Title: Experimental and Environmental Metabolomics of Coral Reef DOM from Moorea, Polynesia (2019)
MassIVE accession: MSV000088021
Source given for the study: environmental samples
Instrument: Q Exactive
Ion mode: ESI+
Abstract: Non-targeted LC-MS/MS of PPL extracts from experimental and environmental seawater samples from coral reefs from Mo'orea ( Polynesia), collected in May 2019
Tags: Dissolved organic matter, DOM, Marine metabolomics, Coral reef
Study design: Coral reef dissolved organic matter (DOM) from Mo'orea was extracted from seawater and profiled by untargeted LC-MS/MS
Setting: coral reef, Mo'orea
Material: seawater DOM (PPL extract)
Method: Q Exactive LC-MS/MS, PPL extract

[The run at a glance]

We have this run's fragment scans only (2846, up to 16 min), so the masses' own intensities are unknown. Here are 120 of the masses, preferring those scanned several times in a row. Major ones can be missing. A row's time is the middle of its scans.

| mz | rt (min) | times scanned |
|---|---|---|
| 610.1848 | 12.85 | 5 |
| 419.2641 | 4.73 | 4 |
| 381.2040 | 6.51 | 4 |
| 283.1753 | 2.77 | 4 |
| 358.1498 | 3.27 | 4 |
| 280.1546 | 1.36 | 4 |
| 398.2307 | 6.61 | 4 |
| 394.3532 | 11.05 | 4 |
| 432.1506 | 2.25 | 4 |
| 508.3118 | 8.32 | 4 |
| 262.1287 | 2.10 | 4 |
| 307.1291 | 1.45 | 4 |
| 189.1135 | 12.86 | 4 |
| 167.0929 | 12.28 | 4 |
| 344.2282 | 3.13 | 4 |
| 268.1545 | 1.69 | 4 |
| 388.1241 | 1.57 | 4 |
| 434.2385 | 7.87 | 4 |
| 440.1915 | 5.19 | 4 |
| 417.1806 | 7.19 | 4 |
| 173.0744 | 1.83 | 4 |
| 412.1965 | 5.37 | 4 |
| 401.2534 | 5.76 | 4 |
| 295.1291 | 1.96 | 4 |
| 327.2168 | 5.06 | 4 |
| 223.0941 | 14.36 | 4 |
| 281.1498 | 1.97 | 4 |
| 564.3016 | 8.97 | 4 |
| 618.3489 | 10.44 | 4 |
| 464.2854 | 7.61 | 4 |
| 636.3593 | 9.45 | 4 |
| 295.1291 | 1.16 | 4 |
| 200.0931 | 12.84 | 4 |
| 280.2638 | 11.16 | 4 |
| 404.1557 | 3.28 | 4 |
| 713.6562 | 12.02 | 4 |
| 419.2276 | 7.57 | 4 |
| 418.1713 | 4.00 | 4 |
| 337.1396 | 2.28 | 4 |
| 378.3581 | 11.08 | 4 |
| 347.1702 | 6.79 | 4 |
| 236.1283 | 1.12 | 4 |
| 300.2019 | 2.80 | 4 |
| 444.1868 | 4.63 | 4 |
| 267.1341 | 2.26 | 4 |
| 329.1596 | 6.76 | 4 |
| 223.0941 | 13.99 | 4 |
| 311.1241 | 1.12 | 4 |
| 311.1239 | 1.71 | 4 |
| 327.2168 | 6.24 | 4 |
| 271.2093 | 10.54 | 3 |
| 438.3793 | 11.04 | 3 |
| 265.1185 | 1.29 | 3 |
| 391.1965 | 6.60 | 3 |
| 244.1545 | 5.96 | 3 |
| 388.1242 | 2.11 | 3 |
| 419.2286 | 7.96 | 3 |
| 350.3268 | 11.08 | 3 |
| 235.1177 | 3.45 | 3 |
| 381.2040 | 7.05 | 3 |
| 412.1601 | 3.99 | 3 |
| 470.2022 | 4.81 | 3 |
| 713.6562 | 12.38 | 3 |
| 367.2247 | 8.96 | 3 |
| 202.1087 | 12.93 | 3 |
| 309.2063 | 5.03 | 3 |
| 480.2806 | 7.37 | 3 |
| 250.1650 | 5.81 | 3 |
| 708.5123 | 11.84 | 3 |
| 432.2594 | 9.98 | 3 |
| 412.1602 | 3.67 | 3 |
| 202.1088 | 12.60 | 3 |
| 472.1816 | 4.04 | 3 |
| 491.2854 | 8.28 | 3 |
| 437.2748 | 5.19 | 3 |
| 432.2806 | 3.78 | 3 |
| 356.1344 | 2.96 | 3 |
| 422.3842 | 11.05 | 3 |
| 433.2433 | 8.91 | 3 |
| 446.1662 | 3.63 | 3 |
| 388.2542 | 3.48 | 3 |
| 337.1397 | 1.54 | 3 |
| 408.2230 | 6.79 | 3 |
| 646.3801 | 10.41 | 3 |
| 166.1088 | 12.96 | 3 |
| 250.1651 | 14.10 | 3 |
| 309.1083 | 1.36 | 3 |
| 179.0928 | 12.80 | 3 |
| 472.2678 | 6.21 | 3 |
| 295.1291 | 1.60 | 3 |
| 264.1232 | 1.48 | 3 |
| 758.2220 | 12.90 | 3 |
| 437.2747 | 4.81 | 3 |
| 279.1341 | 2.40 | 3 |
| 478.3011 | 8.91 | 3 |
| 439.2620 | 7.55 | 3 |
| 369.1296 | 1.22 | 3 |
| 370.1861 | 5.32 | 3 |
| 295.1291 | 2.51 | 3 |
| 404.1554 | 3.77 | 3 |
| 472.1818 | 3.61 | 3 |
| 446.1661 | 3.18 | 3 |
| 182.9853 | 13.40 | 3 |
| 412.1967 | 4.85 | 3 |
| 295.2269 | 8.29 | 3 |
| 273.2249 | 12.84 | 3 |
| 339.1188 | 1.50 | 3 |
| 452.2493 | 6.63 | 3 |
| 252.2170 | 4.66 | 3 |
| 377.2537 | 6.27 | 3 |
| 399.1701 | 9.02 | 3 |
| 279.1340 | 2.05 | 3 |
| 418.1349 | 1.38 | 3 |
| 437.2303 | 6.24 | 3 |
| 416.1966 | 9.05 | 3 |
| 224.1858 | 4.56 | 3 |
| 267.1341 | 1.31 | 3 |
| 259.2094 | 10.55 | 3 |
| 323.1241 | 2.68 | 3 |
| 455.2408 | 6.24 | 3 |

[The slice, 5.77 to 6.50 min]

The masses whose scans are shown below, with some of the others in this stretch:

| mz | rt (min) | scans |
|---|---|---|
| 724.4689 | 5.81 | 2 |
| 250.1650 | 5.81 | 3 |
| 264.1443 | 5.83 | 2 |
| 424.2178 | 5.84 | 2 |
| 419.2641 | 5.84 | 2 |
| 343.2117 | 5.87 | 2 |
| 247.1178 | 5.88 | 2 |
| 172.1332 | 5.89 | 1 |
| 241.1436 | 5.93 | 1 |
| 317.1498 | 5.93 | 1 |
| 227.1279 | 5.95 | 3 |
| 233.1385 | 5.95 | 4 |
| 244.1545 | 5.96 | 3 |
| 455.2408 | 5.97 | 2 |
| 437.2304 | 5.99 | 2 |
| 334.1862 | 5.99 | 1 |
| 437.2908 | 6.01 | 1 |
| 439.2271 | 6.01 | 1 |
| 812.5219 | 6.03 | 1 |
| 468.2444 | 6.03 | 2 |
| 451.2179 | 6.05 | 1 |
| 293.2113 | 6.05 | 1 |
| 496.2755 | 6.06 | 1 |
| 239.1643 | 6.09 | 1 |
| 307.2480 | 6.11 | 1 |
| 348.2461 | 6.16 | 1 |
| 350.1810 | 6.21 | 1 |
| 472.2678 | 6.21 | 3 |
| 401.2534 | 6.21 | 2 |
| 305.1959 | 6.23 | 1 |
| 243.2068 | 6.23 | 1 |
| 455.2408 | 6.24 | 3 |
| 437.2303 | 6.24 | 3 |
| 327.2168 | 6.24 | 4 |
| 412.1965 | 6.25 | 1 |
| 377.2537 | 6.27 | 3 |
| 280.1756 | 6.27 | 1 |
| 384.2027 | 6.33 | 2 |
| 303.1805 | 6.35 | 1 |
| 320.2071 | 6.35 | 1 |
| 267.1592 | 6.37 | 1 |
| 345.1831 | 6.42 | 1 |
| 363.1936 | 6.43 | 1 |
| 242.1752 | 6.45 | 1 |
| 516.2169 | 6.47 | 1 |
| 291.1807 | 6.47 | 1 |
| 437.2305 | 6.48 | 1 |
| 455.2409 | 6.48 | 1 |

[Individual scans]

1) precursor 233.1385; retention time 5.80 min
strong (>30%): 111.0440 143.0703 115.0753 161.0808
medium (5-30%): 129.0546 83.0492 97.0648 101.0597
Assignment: C11H21O5+; most likely C11H20O5 as [M+H]+. No structure assigned.
Annotated peaks: 83.0492 C5H7O+ (loss of C6H14O4); 97.0648 C6H9O+ (loss of C5H12O4); 101.0597 C5H9O2+ (loss of C6H12O3); 111.0440 C6H7O2+; 115.0753 C6H11O2+ (loss of C5H10O3); 143.0703 C7H11O3+ (loss of C4H10O2); 161.0808 C7H13O4+ (loss of C4H8O)
Structure candidates for C11H20O5 [M+H]+, most likely first: 6-O-(4-hydroxybutyl) 1-O-methyl hexanedioate, COC(=O)CCCCC(=O)OCCCCO: 15%; 7-(4-hydroxybutoxy)-7-oxoheptanoic acid, O=C(O)CCCCCC(=O)OCCCCO: 15%; neopentyl glycol adipate, CC(C)(CO)COC(=O)CCCCC(=O)O: 3%; not listed: 67%

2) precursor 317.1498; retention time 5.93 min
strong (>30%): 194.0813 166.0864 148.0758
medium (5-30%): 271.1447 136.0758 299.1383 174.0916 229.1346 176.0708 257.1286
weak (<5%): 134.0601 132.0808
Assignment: Composition C17H21N2O4+; not identified further.
Annotated peaks: 132.0808 C9H10N+ (loss of C8H11NO4); 134.0601 C8H8NO+ (loss of C9H13NO3); 136.0758 C8H10NO+ (loss of C9H11NO3); 148.0758 C9H10NO+ (loss of C8H11NO3); 166.0864 C9H12NO2+ (loss of C8H9NO2); 174.0916 C11H12NO+ (loss of C6H9NO3); 176.0708 C10H10NO2+ (loss of C7H11NO2); 194.0813 C10H12NO3+ (loss of C7H9NO); 229.1346 C14H17N2O+ (loss of C3H4O3); 257.1286 C15H17N2O2+ (loss of C2H4O2); 271.1447 C16H19N2O2+ (loss of CH2O2); 299.1383 C17H19N2O3+ (loss of H2O)

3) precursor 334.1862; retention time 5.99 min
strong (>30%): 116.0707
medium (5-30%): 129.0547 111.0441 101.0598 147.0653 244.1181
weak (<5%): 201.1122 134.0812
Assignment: Composition C15H28NO7+; not identified further.
Annotated peaks: 101.0598 C5H9O2+; 111.0441 C6H7O2+; 116.0707 C5H10NO2+; 134.0812 C5H12NO3+; 147.0653 C6H11O4+ (loss of C9H17NO3); 201.1122 C10H17O4+ (loss of C5H11NO3); 244.1181 C11H18NO5+ (loss of C4H10O2)

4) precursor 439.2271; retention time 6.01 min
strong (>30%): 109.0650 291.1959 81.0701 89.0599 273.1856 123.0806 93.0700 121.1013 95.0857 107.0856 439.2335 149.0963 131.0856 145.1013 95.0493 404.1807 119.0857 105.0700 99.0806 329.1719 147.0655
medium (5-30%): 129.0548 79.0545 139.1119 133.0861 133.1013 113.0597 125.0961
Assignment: C22H35N2O5S+; most likely C22H31NO5S as [M+NH4]+. No structure assigned.
Annotated peaks: 79.0545 C6H7+; 81.0701 C6H9+; 93.0700 C7H9+; 95.0493 C6H7O+; 95.0857 C7H11+; 99.0806 C6H11O+; 105.0700 C8H9+; 107.0856 C8H11+; 109.0650 C7H9O+; 113.0597 C6H9O2+; 119.0857 C9H11+; 121.1013 C9H13+; 123.0806 C8H11O+; 125.0961 C8H13O+; 131.0856 C10H11+; 133.1013 C10H13+; 139.1119 C9H15O+; 145.1013 C11H13+; 147.0655 C6H11O4+; 149.0963 C10H13O+; 273.1856 C18H25O2+ (loss of C4H10N2O3S); 291.1959 C18H27O3+ (loss of C4H8N2O2S)
Structure candidates for C22H31NO5S [M+NH4]+, most likely first: Latrunculin, CC1=CC(=O)OC2CC(CCC(C)C=CC=CCC1)OC(O)(C1CSC(=O)N1)C2: 50%; not listed: 50%

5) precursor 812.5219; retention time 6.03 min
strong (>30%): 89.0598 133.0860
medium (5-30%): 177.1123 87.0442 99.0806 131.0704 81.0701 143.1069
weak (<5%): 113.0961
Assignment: C36H78NO18+; most likely C36H74O18 as [M+NH4]+. No structure assigned.
Annotated peaks: 81.0701 C6H9+; 87.0442 C4H7O2+; 89.0598 C4H9O2+; 99.0806 C6H11O+; 113.0961 C7H13O+; 131.0704 C6H11O3+; 133.0860 C6H13O3+; 143.1069 C8H15O2+; 177.1123 C8H17O4+

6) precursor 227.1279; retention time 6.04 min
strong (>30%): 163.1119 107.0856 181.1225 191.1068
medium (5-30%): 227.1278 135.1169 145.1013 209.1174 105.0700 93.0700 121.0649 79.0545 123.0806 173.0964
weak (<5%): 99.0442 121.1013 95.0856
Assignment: Composition C12H19O4+; not identified further.
Annotated peaks: 79.0545 C6H7+ (loss of C6H12O4); 93.0700 C7H9+ (loss of C5H10O4); 95.0856 C7H11+ (loss of C5H8O4); 99.0442 C5H7O2+ (loss of C7H12O2); 105.0700 C8H9+ (loss of C4H10O4); 107.0856 C8H11+ (loss of C4H8O4); 121.0649 C8H9O+ (loss of C4H10O3); 121.1013 C9H13+ (loss of C3H6O4); 123.0806 C8H11O+ (loss of C4H8O3); 135.1169 C10H15+ (loss of C2H4O4); 145.1013 C11H13+; 163.1119 C11H15O+ (loss of CH2O2 + H2O); 173.0964 C12H13O+ (loss of 3 H2O); 181.1225 C11H17O2+ (loss of CH2O2); 191.1068 C12H15O2+ (loss of 2 H2O); 209.1174 C12H17O3+ (loss of H2O); 227.1278 C12H19O4+ precursor

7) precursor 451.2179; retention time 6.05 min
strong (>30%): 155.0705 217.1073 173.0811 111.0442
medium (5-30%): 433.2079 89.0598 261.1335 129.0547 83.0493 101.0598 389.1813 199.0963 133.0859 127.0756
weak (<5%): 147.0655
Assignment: C20H35O11+; most likely C20H34O11 as [M+H]+. No structure assigned.
Annotated peaks: 83.0493 C5H7O+; 89.0598 C4H9O2+; 101.0598 C5H9O2+; 111.0442 C6H7O2+; 127.0756 C7H11O2+; 133.0859 C6H13O3+; 147.0655 C6H11O4+; 155.0705 C8H11O3+; 173.0811 C8H13O4+; 199.0963 C10H15O4+; 217.1073 C10H17O5+; 261.1335 C12H21O6+ (loss of C8H14O5); 389.1813 C18H29O9+ (loss of C2H6O2); 433.2079 C20H33O10+ (loss of H2O)
Structure candidates for C20H34O11 [M+H]+, most likely first: O=C(O)CCCCC(=O)OCCOCCOC(=O)CCCCC(=O)OCCOCCO (in silico): 8%; O=C(CCCCC(=O)OCCOCCOC(=O)CCCCC(=O)OCCO)OCCO (in silico): 6%; not listed: 86%

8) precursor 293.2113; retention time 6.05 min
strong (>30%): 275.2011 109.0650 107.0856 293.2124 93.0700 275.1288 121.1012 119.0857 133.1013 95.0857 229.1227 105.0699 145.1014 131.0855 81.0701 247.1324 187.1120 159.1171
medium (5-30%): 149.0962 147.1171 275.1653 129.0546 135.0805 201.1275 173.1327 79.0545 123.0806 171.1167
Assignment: Composition C18H29O3+; not identified further.
Annotated peaks: 79.0545 C6H7+; 81.0701 C6H9+; 93.0700 C7H9+; 95.0857 C7H11+ (loss of C11H18O3); 105.0699 C8H9+ (loss of C10H20O3); 107.0856 C8H11+ (loss of C10H18O3); 109.0650 C7H9O+ (loss of C11H20O2); 119.0857 C9H11+ (loss of C9H18O3); 121.1012 C9H13+ (loss of C9H16O3); 123.0806 C8H11O+ (loss of C10H18O2); 131.0855 C10H11+ (loss of C8H18O3); 133.1013 C10H13+ (loss of C8H16O3); 135.0805 C9H11O+ (loss of C9H18O2); 145.1014 C11H13+ (loss of C7H16O3); 147.1171 C11H15+ (loss of C7H14O3); 149.0962 C10H13O+ (loss of C8H16O2); 159.1171 C12H15+ (loss of C6H14O3); 173.1327 C13H17+ (loss of C5H12O3); 275.2011 C18H27O2+ (loss of H2O); 293.2124 C18H29O3+ precursor

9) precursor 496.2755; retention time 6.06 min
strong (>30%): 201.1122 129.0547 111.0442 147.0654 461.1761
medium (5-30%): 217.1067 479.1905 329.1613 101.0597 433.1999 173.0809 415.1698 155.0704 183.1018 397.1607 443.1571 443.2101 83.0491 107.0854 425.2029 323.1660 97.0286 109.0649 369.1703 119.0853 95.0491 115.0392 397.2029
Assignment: C22H42NO11+; most likely C22H38O11 as [M+NH4]+. No structure assigned.
Annotated peaks: 83.0491 C5H7O+; 95.0491 C6H7O+; 97.0286 C5H5O2+; 101.0597 C5H9O2+; 107.0854 C8H11+; 109.0649 C7H9O+; 111.0442 C6H7O2+; 115.0392 C5H7O3+; 119.0853 C9H11+; 147.0654 C6H11O4+; 155.0704 C8H11O3+; 173.0809 C8H13O4+; 183.1018 C10H15O3+; 201.1122 C10H17O4+; 217.1067 C10H17O5+; 425.2029 C18H33O11+ (loss of C4H9N)

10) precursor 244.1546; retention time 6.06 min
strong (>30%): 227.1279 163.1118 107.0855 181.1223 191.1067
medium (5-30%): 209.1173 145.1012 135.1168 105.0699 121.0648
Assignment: C12H22NO4+; most likely C12H18O4 as [M+NH4]+. No structure assigned.
Annotated peaks: 105.0699 C8H9+; 107.0855 C8H11+ (loss of C4H11NO4); 121.0648 C8H9O+; 135.1168 C10H15+ (loss of C2H7NO4); 145.1012 C11H13+; 163.1118 C11H15O+; 181.1223 C11H17O2+ (loss of CH5NO2); 191.1067 C12H15O2+ (loss of 2 H2O + NH3); 209.1173 C12H17O3+ (loss of H2O + NH3); 227.1279 C12H19O4+ (loss of NH3)

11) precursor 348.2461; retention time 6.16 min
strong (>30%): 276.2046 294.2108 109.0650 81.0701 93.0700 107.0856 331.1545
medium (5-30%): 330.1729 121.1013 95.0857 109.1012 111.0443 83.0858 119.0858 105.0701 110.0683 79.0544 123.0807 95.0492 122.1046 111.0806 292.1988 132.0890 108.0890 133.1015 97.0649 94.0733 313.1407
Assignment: Small ions: 133.1015 C10H13+, 123.0807 C8H11O+, 121.1013 C9H13+, 119.0858 C9H11+, 111.0806 C7H11O+, 111.0443 C6H7O2+, 109.1012 C8H13+, 109.0650 C7H9O+, 107.0856 C8H11+, 105.0701 C8H9+, 97.0649 C6H9O+, 95.0857 C7H11+, 95.0492 C6H7O+, 93.0700 C7H9+, 83.0858 C6H11+, 81.0701 C6H9+, 79.0544 C6H7+.

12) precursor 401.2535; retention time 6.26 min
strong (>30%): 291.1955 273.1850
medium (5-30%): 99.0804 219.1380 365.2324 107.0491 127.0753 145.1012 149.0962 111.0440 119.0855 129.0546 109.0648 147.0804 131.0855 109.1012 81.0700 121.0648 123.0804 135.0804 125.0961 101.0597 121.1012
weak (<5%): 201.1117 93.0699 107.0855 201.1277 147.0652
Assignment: C21H37O7+; most likely C21H36O7 as [M+H]+. No structure assigned.
Annotated peaks: 81.0700 C6H9+; 93.0699 C7H9+; 99.0804 C6H11O+; 101.0597 C5H9O2+; 107.0491 C7H7O+; 107.0855 C8H11+; 109.0648 C7H9O+; 109.1012 C8H13+; 111.0440 C6H7O2+; 119.0855 C9H11+; 121.0648 C8H9O+; 121.1012 C9H13+; 123.0804 C8H11O+; 125.0961 C8H13O+; 127.0753 C7H11O2+; 131.0855 C10H11+; 135.0804 C9H11O+; 145.1012 C11H13+; 147.0652 C6H11O4+; 147.0804 C10H11O+; 149.0962 C10H13O+; 201.1117 C10H17O4+; 201.1277 C14H17O+; 219.1380 C14H19O2+; 273.1850 C18H25O2+; 291.1955 C18H27O3+; 365.2324 C21H33O5+ (loss of 2 H2O)

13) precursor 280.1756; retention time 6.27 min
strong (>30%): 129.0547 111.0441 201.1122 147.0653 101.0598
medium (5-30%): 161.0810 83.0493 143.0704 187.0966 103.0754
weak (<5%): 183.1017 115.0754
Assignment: C12H26NO6+; most likely C12H22O6 as [M+NH4]+. No structure assigned.
Annotated peaks: 83.0493 C5H7O+; 101.0598 C5H9O2+ (loss of C7H17NO4); 103.0754 C5H11O2+ (loss of C7H15NO4); 111.0441 C6H7O2+; 115.0754 C6H11O2+ (loss of C6H15NO4); 143.0704 C7H11O3+; 147.0653 C6H11O4+ (loss of C6H15NO2); 161.0810 C7H13O4+ (loss of C5H13NO2); 183.1017 C10H15O3+; 187.0966 C9H15O4+; 201.1122 C10H17O4+

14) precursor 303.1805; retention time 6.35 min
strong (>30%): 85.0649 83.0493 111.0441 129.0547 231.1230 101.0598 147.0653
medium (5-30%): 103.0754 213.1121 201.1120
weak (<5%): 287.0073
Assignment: C15H27O6+; most likely C15H26O6 as [M+H]+. No structure assigned.
Annotated peaks: 83.0493 C5H7O+; 85.0649 C5H9O+; 101.0598 C5H9O2+; 103.0754 C5H11O2+; 111.0441 C6H7O2+ (loss of C9H20O4); 147.0653 C6H11O4+ (loss of C9H16O2); 201.1120 C10H17O4+ (loss of C5H10O2); 213.1121 C11H17O4+ (loss of C4H10O2); 231.1230 C11H19O5+ (loss of C4H8O)

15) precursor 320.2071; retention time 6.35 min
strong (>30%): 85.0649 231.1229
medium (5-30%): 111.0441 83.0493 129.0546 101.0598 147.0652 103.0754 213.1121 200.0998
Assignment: Appears at about the same time as scan 14, and the two masses fit one molecule, C15H26O6, as [M+H]+ there and [M+NH4]+ here. That would make the ion C15H30NO6+.
Annotated peaks: 83.0493 C5H7O+; 85.0649 C5H9O+; 101.0598 C5H9O2+; 103.0754 C5H11O2+; 111.0441 C6H7O2+; 147.0652 C6H11O4+ (loss of C9H19NO2); 231.1229 C11H19O5+ (loss of C4H11NO)

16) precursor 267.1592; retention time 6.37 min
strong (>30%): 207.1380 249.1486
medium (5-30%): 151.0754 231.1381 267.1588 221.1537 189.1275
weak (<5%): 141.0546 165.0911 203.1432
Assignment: Composition C15H23O4+; not identified further.
Annotated peaks: 141.0546 C7H9O3+ (loss of C8H14O); 151.0754 C9H11O2+ (loss of C6H12O2); 165.0911 C10H13O2+ (loss of C5H10O2); 189.1275 C13H17O+ (loss of C2H6O3); 203.1432 C14H19O+ (loss of CH2O2 + H2O); 207.1380 C13H19O2+ (loss of C2H4O2); 221.1537 C14H21O2+ (loss of CH2O2); 231.1381 C15H19O2+ (loss of 2 H2O); 249.1486 C15H21O3+ (loss of H2O); 267.1588 C15H23O4+ precursor

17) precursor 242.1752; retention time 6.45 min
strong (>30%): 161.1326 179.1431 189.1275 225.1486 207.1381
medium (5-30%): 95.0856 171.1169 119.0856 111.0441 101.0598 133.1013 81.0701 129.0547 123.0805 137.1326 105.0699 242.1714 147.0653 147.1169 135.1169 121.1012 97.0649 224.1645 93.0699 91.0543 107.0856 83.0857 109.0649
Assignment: Composition C13H24NO3+; not identified further.
Annotated peaks: 81.0701 C6H9+ (loss of C7H15NO3); 83.0857 C6H11+ (loss of C7H13NO3); 91.0543 C7H7+; 93.0699 C7H9+ (loss of C6H15NO3); 95.0856 C7H11+ (loss of C6H13NO3); 97.0649 C6H9O+ (loss of C7H15NO2); 101.0598 C5H9O2+ (loss of C8H15NO); 105.0699 C8H9+; 107.0856 C8H11+ (loss of C5H13NO3); 109.0649 C7H9O+ (loss of C6H15NO2); 111.0441 C6H7O2+ (loss of C7H17NO); 119.0856 C9H11+; 121.1012 C9H13+ (loss of C4H11NO3); 123.0805 C8H11O+ (loss of C5H13NO2); 133.1013 C10H13+; 135.1169 C10H15+ (loss of C3H9NO3); 137.1326 C10H17+ (loss of C3H7NO3); 147.1169 C11H15+; 161.1326 C12H17+; 171.1169 C13H15+; 179.1431 C12H19O+ (loss of CH5NO2); 189.1275 C13H17O+ (loss of 2 H2O + NH3); 207.1381 C13H19O2+ (loss of H2O + NH3); 224.1645 C13H22NO2+ (loss of H2O); 225.1486 C13H21O3+ (loss of NH3)

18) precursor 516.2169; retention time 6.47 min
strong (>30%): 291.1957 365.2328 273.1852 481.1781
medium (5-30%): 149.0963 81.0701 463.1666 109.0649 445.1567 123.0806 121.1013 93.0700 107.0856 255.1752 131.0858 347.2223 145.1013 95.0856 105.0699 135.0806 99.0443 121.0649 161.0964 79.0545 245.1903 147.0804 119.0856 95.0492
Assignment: Small ions: 149.0963 C10H13O+, 145.1013 C11H13+, 135.0806 C9H11O+, 131.0858 C10H11+, 123.0806 C8H11O+, 121.1013 C9H13+, 121.0649 C8H9O+, 119.0856 C9H11+, 109.0649 C7H9O+, 107.0856 C8H11+, 105.0699 C8H9+, 99.0443 C5H7O2+, 95.0856 C7H11+, 95.0492 C6H7O+, 93.0700 C7H9+, 81.0701 C6H9+, 79.0545 C6H7+. Ranked ion formulas (unconfirmed): C26H34N3O6S+ 0.42.

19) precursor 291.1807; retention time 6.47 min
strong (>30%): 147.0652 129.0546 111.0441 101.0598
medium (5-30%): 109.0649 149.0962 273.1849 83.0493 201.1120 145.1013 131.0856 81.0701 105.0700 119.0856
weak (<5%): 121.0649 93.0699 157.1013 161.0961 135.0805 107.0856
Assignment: C14H27O6+; most likely C14H26O6 as [M+H]+. No structure assigned.
Annotated peaks: 81.0701 C6H9+; 83.0493 C5H7O+; 93.0699 C7H9+; 101.0598 C5H9O2+ (loss of C9H18O4); 105.0700 C8H9+; 107.0856 C8H11+; 109.0649 C7H9O+; 111.0441 C6H7O2+; 119.0856 C9H11+; 121.0649 C8H9O+; 131.0856 C10H11+; 135.0805 C9H11O+; 145.1013 C11H13+; 147.0652 C6H11O4+ (loss of C8H16O2); 149.0962 C10H13O+; 157.1013 C12H13+; 161.0961 C11H13O+; 201.1120 C10H17O4+ (loss of C4H10O2)
Structure candidates for C14H26O6 [M+H]+, most likely first: bis(1-hydroxybutyl) hexanedioate, CCCC(O)OC(=O)CCCCC(=O)OC(O)CCC: 10%; not listed: 90%

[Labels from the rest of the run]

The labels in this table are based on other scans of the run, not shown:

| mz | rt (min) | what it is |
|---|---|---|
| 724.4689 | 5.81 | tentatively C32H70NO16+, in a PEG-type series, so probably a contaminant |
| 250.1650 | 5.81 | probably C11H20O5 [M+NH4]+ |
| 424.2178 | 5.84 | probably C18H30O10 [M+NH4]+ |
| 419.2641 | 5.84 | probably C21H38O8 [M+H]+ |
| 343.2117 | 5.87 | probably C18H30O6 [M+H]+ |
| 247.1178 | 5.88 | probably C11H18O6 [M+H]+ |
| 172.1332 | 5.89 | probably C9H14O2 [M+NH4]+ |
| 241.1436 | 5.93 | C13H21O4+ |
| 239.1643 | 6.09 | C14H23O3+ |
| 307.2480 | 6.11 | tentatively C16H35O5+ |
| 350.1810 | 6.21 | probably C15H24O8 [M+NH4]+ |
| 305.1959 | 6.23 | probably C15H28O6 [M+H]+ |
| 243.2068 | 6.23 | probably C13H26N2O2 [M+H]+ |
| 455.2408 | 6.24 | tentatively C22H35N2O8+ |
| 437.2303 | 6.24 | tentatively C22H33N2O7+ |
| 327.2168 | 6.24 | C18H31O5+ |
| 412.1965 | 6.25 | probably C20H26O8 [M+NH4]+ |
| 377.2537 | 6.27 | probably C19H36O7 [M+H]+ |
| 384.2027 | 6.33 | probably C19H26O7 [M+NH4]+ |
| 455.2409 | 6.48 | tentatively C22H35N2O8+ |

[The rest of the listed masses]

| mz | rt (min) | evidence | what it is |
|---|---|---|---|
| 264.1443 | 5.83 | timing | probably [M+NH4]+ of the molecule that gives 247.1178 (C11H18O6) |
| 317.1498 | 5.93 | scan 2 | C17H21N2O4+ |
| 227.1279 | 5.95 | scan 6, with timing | probably [M+H]+ of the molecule that gives 244.1545 (C12H18O4) |
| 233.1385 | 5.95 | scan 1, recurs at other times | probably C11H20O5 [M+H]+ (perhaps background, or a peak's tail) |
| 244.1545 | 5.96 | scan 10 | probably C12H18O4 [M+NH4]+ |
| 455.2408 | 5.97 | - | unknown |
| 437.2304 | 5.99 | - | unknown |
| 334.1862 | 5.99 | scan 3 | C15H28NO7+ |
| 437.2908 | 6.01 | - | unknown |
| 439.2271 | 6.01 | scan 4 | probably C22H31NO5S [M+NH4]+ |
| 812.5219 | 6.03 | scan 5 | probably C36H74O18 [M+NH4]+, in a PEG-type series, so probably a contaminant |
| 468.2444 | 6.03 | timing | probably [M+NH4]+ of the molecule that gives 451.2179 (C20H34O11) |
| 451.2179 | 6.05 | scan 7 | probably C20H34O11 [M+H]+ |
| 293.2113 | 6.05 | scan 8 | C18H29O3+ |
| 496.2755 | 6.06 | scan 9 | probably C22H38O11 [M+NH4]+ |
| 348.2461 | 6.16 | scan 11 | unknown |
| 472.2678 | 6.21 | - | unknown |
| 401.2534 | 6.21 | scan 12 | probably C21H36O7 [M+H]+ |
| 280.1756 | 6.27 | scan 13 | probably C12H22O6 [M+NH4]+ |
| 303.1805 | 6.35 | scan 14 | probably C15H26O6 [M+H]+ |
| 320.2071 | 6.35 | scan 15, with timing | probably [M+NH4]+ of the molecule that gives 303.1805 (C15H26O6) |
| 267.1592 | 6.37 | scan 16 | C15H23O4+ |
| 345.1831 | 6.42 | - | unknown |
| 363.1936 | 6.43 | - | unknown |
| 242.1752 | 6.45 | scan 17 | C13H24NO3+ |
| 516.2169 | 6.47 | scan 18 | unknown |
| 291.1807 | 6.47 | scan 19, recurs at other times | probably C14H26O6 [M+H]+ (perhaps background, or a peak's tail) |
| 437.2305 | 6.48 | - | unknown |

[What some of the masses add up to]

- At 5.88 min, 2 masses probably come from one molecule, C11H18O6: 247.1178 [M+H]+ and 264.1443 [M+NH4]+.
- At 5.96 min, 2 masses probably come from one molecule, C12H18O4: 244.1545 [M+NH4]+ and 227.1279 [M+H]+.
- At 6.05 min, 2 masses probably come from one molecule, C20H34O11: 451.2179 [M+H]+ and 468.2444 [M+NH4]+.
- At 6.35 min, 2 masses probably come from one molecule, C15H26O6: 303.1805 [M+H]+ and 320.2071 [M+NH4]+.